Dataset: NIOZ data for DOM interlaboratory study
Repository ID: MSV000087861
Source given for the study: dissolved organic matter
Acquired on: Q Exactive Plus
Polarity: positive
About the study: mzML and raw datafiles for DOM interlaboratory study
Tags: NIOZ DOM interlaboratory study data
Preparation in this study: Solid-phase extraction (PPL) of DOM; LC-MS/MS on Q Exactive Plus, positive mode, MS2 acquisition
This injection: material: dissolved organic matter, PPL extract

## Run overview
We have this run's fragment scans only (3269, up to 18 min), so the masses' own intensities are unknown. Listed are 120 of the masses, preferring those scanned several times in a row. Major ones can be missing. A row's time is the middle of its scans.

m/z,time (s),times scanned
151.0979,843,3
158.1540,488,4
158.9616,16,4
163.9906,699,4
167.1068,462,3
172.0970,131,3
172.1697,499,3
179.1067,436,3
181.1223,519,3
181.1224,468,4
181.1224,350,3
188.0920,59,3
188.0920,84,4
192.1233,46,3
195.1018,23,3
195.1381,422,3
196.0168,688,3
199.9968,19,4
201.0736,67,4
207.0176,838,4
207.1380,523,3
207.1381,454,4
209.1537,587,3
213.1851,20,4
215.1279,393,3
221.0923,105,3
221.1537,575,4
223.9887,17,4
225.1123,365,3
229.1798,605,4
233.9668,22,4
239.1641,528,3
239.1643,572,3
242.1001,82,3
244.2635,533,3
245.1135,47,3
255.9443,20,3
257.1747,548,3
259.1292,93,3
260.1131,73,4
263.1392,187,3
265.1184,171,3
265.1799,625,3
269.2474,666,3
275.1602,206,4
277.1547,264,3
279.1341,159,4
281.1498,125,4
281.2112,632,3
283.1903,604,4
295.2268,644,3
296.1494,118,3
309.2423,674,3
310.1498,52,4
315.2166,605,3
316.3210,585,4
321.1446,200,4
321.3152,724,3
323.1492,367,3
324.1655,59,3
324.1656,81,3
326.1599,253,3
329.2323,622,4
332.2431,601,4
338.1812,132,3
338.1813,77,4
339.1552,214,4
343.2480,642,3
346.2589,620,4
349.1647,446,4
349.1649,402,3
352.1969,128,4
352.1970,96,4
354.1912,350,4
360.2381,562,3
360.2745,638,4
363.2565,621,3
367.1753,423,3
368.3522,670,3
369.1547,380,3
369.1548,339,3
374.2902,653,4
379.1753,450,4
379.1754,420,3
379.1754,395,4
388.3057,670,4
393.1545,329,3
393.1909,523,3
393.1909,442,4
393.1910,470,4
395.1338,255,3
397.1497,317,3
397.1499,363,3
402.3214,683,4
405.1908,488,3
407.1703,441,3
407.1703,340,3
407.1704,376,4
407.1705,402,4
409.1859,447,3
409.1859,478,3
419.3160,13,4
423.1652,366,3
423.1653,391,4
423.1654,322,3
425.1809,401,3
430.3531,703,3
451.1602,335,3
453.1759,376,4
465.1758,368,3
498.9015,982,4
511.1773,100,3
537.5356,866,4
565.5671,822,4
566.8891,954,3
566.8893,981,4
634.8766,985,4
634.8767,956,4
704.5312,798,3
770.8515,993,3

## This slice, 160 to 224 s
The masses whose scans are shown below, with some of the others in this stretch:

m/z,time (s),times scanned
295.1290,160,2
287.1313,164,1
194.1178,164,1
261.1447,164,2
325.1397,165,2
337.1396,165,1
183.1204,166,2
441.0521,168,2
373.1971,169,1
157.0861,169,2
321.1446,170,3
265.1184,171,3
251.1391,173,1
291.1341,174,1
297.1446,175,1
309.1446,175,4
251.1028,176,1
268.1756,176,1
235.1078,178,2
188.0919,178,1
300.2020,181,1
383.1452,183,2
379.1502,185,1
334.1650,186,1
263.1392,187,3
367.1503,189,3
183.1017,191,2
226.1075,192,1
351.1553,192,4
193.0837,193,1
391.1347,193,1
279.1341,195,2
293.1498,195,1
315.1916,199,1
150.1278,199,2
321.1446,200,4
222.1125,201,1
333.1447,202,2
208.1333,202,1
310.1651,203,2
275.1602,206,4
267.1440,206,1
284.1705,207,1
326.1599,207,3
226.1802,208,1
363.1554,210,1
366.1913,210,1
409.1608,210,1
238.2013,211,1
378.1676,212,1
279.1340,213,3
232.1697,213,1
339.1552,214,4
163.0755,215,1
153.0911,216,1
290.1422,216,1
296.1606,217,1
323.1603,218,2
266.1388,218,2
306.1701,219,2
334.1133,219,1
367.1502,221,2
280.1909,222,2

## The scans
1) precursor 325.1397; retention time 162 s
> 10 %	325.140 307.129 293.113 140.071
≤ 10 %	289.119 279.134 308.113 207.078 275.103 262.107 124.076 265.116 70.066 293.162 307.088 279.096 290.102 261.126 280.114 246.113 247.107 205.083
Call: Composition C15H21N2O6+; not identified further.

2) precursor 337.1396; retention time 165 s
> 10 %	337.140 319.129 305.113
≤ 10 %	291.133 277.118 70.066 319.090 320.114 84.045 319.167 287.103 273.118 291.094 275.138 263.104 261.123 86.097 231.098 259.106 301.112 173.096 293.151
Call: Likely formula C16H20N2O6 ([M+H]+, ion C16H21N2O6+).
Peak formulas, by exact mass: 337.140 precursor | 320.114 C16H18NO6+ loss of NH3 | 319.129 C16H19N2O5+ loss of H2O | 293.151 C15H21N2O4+ loss of CO2 | 263.104 C13H15N2O4+ loss of C3H6O2 | 259.106 C11H17NO6+• | 231.098 C9H15N2O5+ loss of C7H6O | 173.096 C12H13O+ loss of C4H8N2O5 | 86.097 C5H12N+ | 84.045 C4H6NO+ | 70.066 C4H8N+

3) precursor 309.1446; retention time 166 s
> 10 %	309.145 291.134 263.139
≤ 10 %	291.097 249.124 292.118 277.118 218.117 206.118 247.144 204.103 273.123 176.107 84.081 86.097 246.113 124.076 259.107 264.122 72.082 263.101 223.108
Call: Composition C15H21N2O5+; not identified further.
Peak formulas, by exact mass: 309.145 precursor | 292.118 C15H18NO5+ loss of NH3 | 291.134 C15H19N2O4+ loss of H2O | 277.118 C14H17N2O4+ loss of CH4O | 263.139 C14H19N2O3+ loss of CH2O2 | 249.124 C13H17N2O3+ loss of C2H4O2 | 247.144 C14H19N2O2+ loss of CH2O3 | 246.113 C14H16NO3+ loss of CH5NO2 | 223.108 C11H15N2O3+ loss of C4H6O2 | 218.117 C13H16NO2+ loss of C2H5NO3 | 206.118 C12H16NO2+ loss of C3H5NO3 | 204.103 C12H14NO2+ loss of C3H7NO3 | 176.107 C11H14NO+ loss of C4H7NO4 | 124.076 C7H10NO+ loss of C8H11NO4 | 86.097 C5H12N+ | 84.081 C5H10N+ | 72.082 C4H10N+

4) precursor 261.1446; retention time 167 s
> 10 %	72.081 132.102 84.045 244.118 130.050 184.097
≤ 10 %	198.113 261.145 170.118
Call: [M+H]+ of C11H20N2O5; a weak lead is gamma-Glutamylleucine, CC(C)CC(NC(=O)CCC(N)C(=O)O)C(=O)O or something close to it.
Peak formulas, by exact mass: 261.145 precursor | 244.118 C11H18NO5+ loss of NH3 | 198.113 C10H16NO3+ loss of CH5NO2 | 184.097 C9H14NO3+ loss of C2H7NO2 | 170.118 C9H16NO2+ loss of C2H5NO3 | 132.102 C6H14NO2+ loss of C5H7NO3 | 130.050 C5H8NO3+ loss of C6H13NO2 | 84.045 C4H6NO+ loss of C7H15NO4 | 72.081 C4H10N+ loss of C7H11NO5

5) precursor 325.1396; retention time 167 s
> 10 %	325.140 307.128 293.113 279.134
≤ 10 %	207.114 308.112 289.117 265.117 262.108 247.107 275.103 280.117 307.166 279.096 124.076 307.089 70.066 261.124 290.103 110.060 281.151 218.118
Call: Composition C15H21N2O6+; not identified further.

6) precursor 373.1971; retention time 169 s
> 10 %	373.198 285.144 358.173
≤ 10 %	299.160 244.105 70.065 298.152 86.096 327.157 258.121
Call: Likely formula C17H28N2O7 ([M+H]+, ion C17H29N2O7+).

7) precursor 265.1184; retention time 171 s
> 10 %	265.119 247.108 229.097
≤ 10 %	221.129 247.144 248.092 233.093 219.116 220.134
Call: Composition C13H17N2O4+; not identified further.
Peak formulas, by exact mass: 265.119 precursor | 248.092 C13H14NO4+ loss of NH3 | 247.108 C13H15N2O3+ loss of H2O | 233.093 C12H13N2O3+ loss of CH4O | 229.097 C13H13N2O2+ loss of 2 H2O | 221.129 C12H17N2O2+ loss of CO2

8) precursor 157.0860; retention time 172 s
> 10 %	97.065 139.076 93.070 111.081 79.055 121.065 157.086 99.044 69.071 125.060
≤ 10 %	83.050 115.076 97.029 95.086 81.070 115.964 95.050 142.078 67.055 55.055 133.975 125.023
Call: Composition C8H13O3+; not identified further.
Peak formulas, by exact mass: 157.086 precursor | 139.076 C8H11O2+ loss of H2O | 125.060 C7H9O2+ loss of CH4O | 121.065 C8H9O+ loss of 2 H2O | 115.076 C6H11O2+ loss of C2H2O | 111.081 C7H11O+ loss of CH2O2 | 99.044 C5H7O2+ loss of C3H6O | 97.065 C6H9O+ loss of C2H4O2 | 97.029 C5H5O2+ loss of C3H8O | 95.086 C7H11+ loss of CH2O3 | 95.050 C6H7O+ loss of C2H6O2 | 93.070 C7H9+ loss of CH2O2 + H2O | 83.050 C5H7O+ loss of C3H6O2 | 81.070 C6H9+ loss of C2H4O3 | 79.055 C6H7+ loss of C2H6O3 | 69.071 C5H9+ loss of C3H4O3 | 67.055 C5H7+ loss of C3H6O3 | 55.055 C4H7+ loss of C4H6O3

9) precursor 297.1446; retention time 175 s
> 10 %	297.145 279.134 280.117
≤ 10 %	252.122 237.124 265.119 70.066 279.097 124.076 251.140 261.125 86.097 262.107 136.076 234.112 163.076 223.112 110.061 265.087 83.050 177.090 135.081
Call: Likely formula C14H20N2O5 ([M+H]+, ion C14H21N2O5+).
Peak formulas, by exact mass: 297.145 precursor | 279.134 C14H19N2O4+ loss of H2O | 265.119 C13H17N2O4+ loss of CH4O | 262.107 C14H16NO4+ loss of H2O + NH3 | 251.140 C13H19N2O3+ loss of CH2O2 | 237.124 C12H17N2O3+ loss of C2H4O2 | 234.112 C13H16NO3+ loss of CH5NO2 | 163.076 C10H11O2+ loss of C4H10N2O3 | 136.076 C8H10NO+ loss of C6H11NO4 | 135.081 C9H11O+ loss of C5H10N2O4 | 124.076 C7H10NO+ loss of C7H11NO4 | 110.061 C6H8NO+ loss of C8H13NO4 | 86.097 C5H12N+ | 83.050 C5H7O+ | 70.066 C4H8N+
Ranked candidates for C14H20N2O5 [M+H]+: CC1(C)CC(=O)C(C=NC(CCC(N)=O)C(=O)O)=C(O)C1: 11% | other: 89%

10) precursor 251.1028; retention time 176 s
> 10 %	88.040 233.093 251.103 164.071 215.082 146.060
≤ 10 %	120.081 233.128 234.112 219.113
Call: Composition C12H15N2O4+; not identified further.
Peak formulas, by exact mass: 251.103 precursor | 233.093 C12H13N2O3+ loss of H2O | 215.082 C12H11N2O2+ loss of 2 H2O | 164.071 C9H10NO2+ loss of C3H5NO2 | 146.060 C9H8NO+ loss of C3H7NO3 | 120.081 C8H10N+ loss of C4H5NO4 | 88.040 C3H6NO2+ loss of C9H9NO2

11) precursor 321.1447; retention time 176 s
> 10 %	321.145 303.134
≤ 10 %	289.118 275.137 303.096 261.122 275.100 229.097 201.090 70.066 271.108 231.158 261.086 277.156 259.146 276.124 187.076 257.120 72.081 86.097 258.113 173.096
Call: Composition C16H21N2O5+; not identified further.
Peak formulas, by exact mass: 321.145 precursor | 303.134 C16H19N2O4+ loss of H2O | 289.118 C15H17N2O4+ loss of CH4O | 277.156 C15H21N2O3+ loss of CO2 | 276.124 C15H18NO4+ loss of CH3NO | 271.108 C15H15N2O3+ | 258.113 C15H16NO3+ loss of CH5NO2 | 229.097 C13H13N2O2+ loss of C3H8O3 | 187.076 C12H11O2+ loss of C4H10N2O3 | 173.096 C12H13O+ loss of C4H8N2O4 | 86.097 C5H12N+ | 72.081 C4H10N+ | 70.066 C4H8N+

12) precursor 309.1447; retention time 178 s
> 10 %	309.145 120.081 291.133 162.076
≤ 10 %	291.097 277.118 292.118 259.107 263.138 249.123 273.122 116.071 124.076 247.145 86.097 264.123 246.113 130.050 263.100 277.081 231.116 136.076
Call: Likely formula C15H20N2O5 ([M+H]+, ion C15H21N2O5+). Class: Carboxylic acids and derivatives.
Peak formulas, by exact mass: 309.145 precursor | 292.118 C15H18NO5+ loss of NH3 | 277.118 C14H17N2O4+ loss of CH4O | 264.123 C14H18NO4+ loss of CH3NO | 249.123 C13H17N2O3+ loss of C2H4O2 | 247.145 C14H19N2O2+ loss of CH2O3 | 246.113 C14H16NO3+ loss of CH5NO2 | 162.076 C6H12NO4+ loss of C9H9NO | 136.076 C8H10NO+ loss of C7H11NO4 | 130.050 C5H8NO3+ loss of C10H13NO2 | 124.076 C7H10NO+ loss of C8H11NO4 | 120.081 C8H10N+ loss of C7H11NO5 | 116.071 C5H10NO2+ loss of C10H11NO3 | 86.097 C5H12N+

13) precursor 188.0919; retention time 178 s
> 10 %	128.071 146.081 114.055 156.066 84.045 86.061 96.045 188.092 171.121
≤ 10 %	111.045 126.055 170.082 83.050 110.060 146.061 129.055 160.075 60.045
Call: Composition C8H14NO4+; not identified further.
Peak formulas, by exact mass: 188.092 precursor | 170.082 C8H12NO3+ loss of H2O | 156.066 C7H10NO3+ loss of CH4O | 146.081 C6H12NO3+ loss of C2H2O | 129.055 C6H9O3+ loss of C2H5NO | 128.071 C6H10NO2+ loss of C2H4O2 | 126.055 C6H8NO2+ loss of C2H6O2 | 114.055 C5H8NO2+ loss of C3H6O2 | 111.045 C6H7O2+ loss of C2H7NO2 | 110.060 C6H8NO+ loss of C2H6O3 | 96.045 C5H6NO+ loss of C3H8O3 | 86.061 C4H8NO+ loss of C4H6O3 | 84.045 C4H6NO+ loss of C4H8O3 | 83.050 C5H7O+ loss of C3H7NO3 | 60.045 C2H6NO+ loss of C6H8O3

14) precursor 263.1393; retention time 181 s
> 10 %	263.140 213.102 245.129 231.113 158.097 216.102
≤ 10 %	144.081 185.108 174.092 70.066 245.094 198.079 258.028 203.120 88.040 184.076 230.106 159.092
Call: Composition C14H19N2O3+; not identified further.
Peak formulas, by exact mass: 263.140 precursor | 245.129 C14H17N2O2+ loss of H2O | 231.113 C13H15N2O2+ loss of CH4O | 216.102 C13H14NO2+ loss of CH5NO | 213.102 C13H13N2O+ | 185.108 C12H13N2+ loss of C2H6O3 | 184.076 C12H10NO+ | 174.092 C11H12NO+ loss of C3H7NO2 | 159.092 C10H11N2+ loss of C4H8O3 | 158.097 C11H12N+ loss of C3H7NO3 | 144.081 C10H10N+ loss of C4H9NO3 | 88.040 C3H6NO2+ loss of C11H13NO | 70.066 C4H8N+ loss of C10H11NO3

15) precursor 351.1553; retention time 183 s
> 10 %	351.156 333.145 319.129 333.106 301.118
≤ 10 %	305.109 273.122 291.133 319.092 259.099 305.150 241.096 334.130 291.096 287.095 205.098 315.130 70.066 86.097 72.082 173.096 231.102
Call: Composition C17H23N2O6+; not identified further.
Peak formulas, by exact mass: 351.156 precursor | 334.130 C17H20NO6+ loss of NH3 | 333.145 C17H21N2O5+ loss of H2O | 319.129 C16H19N2O5+ loss of CH4O | 305.150 C16H21N2O4+ loss of CH2O2 | 273.122 C12H19NO6+• | 231.102 C14H15O3+ loss of C3H8N2O3 | 205.098 C11H13N2O2+ loss of C6H10O4 | 173.096 C12H13O+ loss of C5H10N2O5 | 86.097 C5H12N+ | 72.082 C4H10N+ | 70.066 C4H8N+

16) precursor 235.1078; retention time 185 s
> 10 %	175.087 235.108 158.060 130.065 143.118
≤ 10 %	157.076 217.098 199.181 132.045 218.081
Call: Likely formula C12H14N2O3 ([M+H]+, ion C12H15N2O3+).
Peak formulas, by exact mass: 235.108 precursor | 218.081 C12H12NO3+ loss of NH3 | 217.098 C12H13N2O2+ loss of H2O | 175.087 C10H11N2O+ loss of C2H4O2 | 158.060 C10H8NO+ loss of C2H7NO2 | 157.076 C10H9N2+ loss of C2H6O3 | 132.045 C8H6NO+ loss of C4H9NO2 | 130.065 C9H8N+ loss of C3H7NO3
Ranked candidates for C12H14N2O3 [M+H]+: COC(=O)C(N)CC1C(=O)Nc2ccccc21 (in silico): 15% | COC(=O)CC1c2ccccc2NC(=O)C1N: 5% | COC(=O)C1CC2c3ccccc3NOC2N1: 5% | COC(=O)C1CC2(O)c3ccccc3NC2N1: 5% | other: 70%

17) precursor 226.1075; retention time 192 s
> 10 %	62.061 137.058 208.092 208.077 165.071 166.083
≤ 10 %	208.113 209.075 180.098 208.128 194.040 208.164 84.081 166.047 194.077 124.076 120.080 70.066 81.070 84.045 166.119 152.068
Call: Small ions: 124.076 C7H10NO+, 84.081 C5H10N+, 84.045 C4H6NO+, 81.070 C6H9+, 70.066 C4H8N+.

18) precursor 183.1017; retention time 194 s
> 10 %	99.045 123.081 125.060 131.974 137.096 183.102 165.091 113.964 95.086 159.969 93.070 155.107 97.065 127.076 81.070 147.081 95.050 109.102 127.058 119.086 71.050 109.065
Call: Likely formula C10H14O3 ([M+H]+, ion C10H15O3+).
Peak formulas, by exact mass: 183.102 precursor | 165.091 C10H13O2+ loss of H2O | 155.107 C9H15O2+ loss of CO | 147.081 C10H11O+ loss of 2 H2O | 137.096 C9H13O+ loss of CH2O2 | 127.076 C7H11O2+ loss of C3H4O | 125.060 C7H9O2+ loss of C3H6O | 123.081 C8H11O+ loss of C2H4O2 | 119.086 C9H11+ loss of CH2O2 + H2O | 109.102 C8H13+ loss of C2H2O3 | 109.065 C7H9O+ loss of C3H6O2 | 99.045 C5H7O2+ loss of C5H8O | 97.065 C6H9O+ loss of C4H6O2 | 95.086 C7H11+ loss of C3H4O3 | 95.050 C6H7O+ loss of C4H8O2 | 93.070 C7H9+ loss of C3H6O3 | 81.070 C6H9+ loss of C4H6O3 | 71.050 C4H7O+ loss of C6H8O2

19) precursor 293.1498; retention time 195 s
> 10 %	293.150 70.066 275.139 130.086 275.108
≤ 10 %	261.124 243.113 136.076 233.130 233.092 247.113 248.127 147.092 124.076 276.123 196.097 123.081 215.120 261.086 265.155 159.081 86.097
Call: Likely formula C15H20N2O4 ([M+H]+, ion C15H21N2O4+).
Peak formulas, by exact mass: 293.150 precursor | 276.123 C15H18NO4+ loss of NH3 | 275.139 C15H19N2O3+ loss of H2O | 265.155 C14H21N2O3+ loss of CO | 261.124 C14H17N2O3+ loss of CH4O | 243.113 C14H15N2O2+ | 233.130 C13H17N2O2+ loss of C2H4O2 | 233.092 C12H13N2O3+ loss of C3H8O | 196.097 C10H14NO3+ loss of C5H7NO | 159.081 C11H11O+ loss of C4H10N2O3 | 147.092 C9H11N2+ loss of C6H10O4 | 136.076 C8H10NO+ loss of C7H11NO3 | 130.086 C6H12NO2+ loss of C9H9NO2 | 124.076 C7H10NO+ loss of C8H11NO3 | 123.081 C8H11O+ loss of C7H10N2O3 | 86.097 C5H12N+ | 70.066 C4H8N+

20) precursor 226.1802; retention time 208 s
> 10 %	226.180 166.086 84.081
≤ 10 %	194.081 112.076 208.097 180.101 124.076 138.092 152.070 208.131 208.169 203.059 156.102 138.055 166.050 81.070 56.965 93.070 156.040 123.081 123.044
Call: Best ion formula, uncertain: C13H24NO2+. The call may need more than this one scan.

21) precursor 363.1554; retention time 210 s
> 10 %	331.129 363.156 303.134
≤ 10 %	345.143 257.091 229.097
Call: Likely formula C18H22N2O6 ([M+H]+, ion C18H23N2O6+).

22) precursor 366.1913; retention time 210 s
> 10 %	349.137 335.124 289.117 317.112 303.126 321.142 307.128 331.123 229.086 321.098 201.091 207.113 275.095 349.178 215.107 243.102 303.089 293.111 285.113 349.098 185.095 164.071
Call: Best ion formula, uncertain: C19H28NO6+. Some main peaks are unassigned, so the spectrum may be mixed.

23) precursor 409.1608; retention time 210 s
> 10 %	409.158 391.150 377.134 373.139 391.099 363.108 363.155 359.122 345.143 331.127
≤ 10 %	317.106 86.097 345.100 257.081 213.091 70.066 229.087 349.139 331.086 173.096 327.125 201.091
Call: Small ions: 86.097 C5H12N+, 70.066 C4H8N+.

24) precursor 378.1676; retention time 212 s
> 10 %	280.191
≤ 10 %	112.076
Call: Mass differences fit H3PO4 to 280.191. Small ions: 112.076 C6H10NO+.

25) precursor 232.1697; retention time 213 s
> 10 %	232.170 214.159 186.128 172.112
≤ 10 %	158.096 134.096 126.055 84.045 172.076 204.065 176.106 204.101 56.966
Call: Likely formula C15H21NO ([M+H]+, ion C15H22NO+).
Peak formulas, by exact mass: 232.170 precursor | 214.159 C15H20N+ loss of H2O | 186.128 C13H16N+ loss of C2H6O | 172.112 C12H14N+ loss of C3H8O | 158.096 C11H12N+ loss of C4H10O | 134.096 C9H12N+ loss of C6H10O | 84.045 C4H6NO+ loss of C11H16

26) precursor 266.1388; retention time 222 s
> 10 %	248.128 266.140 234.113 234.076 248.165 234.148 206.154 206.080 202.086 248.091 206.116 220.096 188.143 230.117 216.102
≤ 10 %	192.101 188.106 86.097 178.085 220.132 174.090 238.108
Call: Composition C14H20NO4+; not identified further.

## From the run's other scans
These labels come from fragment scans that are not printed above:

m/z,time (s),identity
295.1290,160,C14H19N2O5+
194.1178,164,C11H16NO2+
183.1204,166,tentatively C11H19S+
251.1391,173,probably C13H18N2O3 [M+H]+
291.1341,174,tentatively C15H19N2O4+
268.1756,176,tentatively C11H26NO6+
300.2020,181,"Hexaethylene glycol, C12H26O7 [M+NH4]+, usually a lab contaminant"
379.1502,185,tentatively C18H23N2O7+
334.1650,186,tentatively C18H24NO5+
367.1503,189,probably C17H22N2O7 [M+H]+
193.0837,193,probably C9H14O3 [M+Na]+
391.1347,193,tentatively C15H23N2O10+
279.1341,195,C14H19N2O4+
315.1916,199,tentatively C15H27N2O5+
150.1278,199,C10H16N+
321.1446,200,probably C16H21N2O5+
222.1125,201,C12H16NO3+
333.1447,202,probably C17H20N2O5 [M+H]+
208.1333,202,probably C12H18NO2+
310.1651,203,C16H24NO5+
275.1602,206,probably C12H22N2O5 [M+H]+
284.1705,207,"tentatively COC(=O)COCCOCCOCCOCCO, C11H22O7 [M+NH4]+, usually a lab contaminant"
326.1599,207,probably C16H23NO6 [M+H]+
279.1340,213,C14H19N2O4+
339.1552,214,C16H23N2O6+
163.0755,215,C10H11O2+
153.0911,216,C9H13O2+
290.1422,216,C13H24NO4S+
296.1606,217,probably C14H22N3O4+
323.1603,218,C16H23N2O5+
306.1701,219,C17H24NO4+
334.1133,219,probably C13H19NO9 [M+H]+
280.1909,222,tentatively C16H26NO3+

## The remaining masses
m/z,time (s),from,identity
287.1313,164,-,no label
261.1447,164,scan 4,"tentatively gamma-Glutamylleucine or an isomer, C11H20N2O5 [M+H]+"
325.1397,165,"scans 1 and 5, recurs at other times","probably C15H21N2O6+ (perhaps background, or a peak's tail)"
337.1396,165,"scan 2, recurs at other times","probably C16H20N2O6 [M+H]+ (perhaps background, or a peak's tail)"
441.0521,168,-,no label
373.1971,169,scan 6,probably C17H28N2O7 [M+H]+
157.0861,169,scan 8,C8H13O3+
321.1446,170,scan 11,C16H21N2O5+
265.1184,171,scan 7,C13H17N2O4+
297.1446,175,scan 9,probably C14H20N2O5 [M+H]+
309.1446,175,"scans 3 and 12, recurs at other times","probably C15H20N2O5 [M+H]+ (perhaps background, or a peak's tail)"
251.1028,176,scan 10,C12H15N2O4+
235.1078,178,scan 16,probably C12H14N2O3 [M+H]+
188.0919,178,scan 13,C8H14NO4+
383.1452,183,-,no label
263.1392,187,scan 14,C14H19N2O3+
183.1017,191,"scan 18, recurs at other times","probably C10H14O3 [M+H]+ (perhaps background, or a peak's tail)"
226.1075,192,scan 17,no label
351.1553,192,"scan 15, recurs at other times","C17H23N2O6+ (perhaps background, or a peak's tail)"
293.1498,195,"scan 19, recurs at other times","probably C15H20N2O4 [M+H]+ (perhaps background, or a peak's tail)"
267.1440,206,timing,"probably [M+H]+ of the molecule that gives 284.1705 (tentatively COC(=O)COCCOCCOCCOCCO), usually a lab contaminant"
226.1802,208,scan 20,tentatively C13H24NO2+
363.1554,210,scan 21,probably C18H22N2O6 [M+H]+
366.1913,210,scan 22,tentatively C19H28NO6+ (the spectrum may be mixed)
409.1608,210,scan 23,no label
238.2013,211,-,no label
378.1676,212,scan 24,no label
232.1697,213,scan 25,probably C15H21NO [M+H]+
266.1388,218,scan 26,probably C14H20NO4+
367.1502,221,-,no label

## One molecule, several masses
- At 207 s, 2 masses probably come from one molecule, tentatively COC(=O)COCCOCCOCCOCCO (C11H22O7), usually a lab contaminant: 284.1705 [M+NH4]+ and 267.1440 [M+H]+.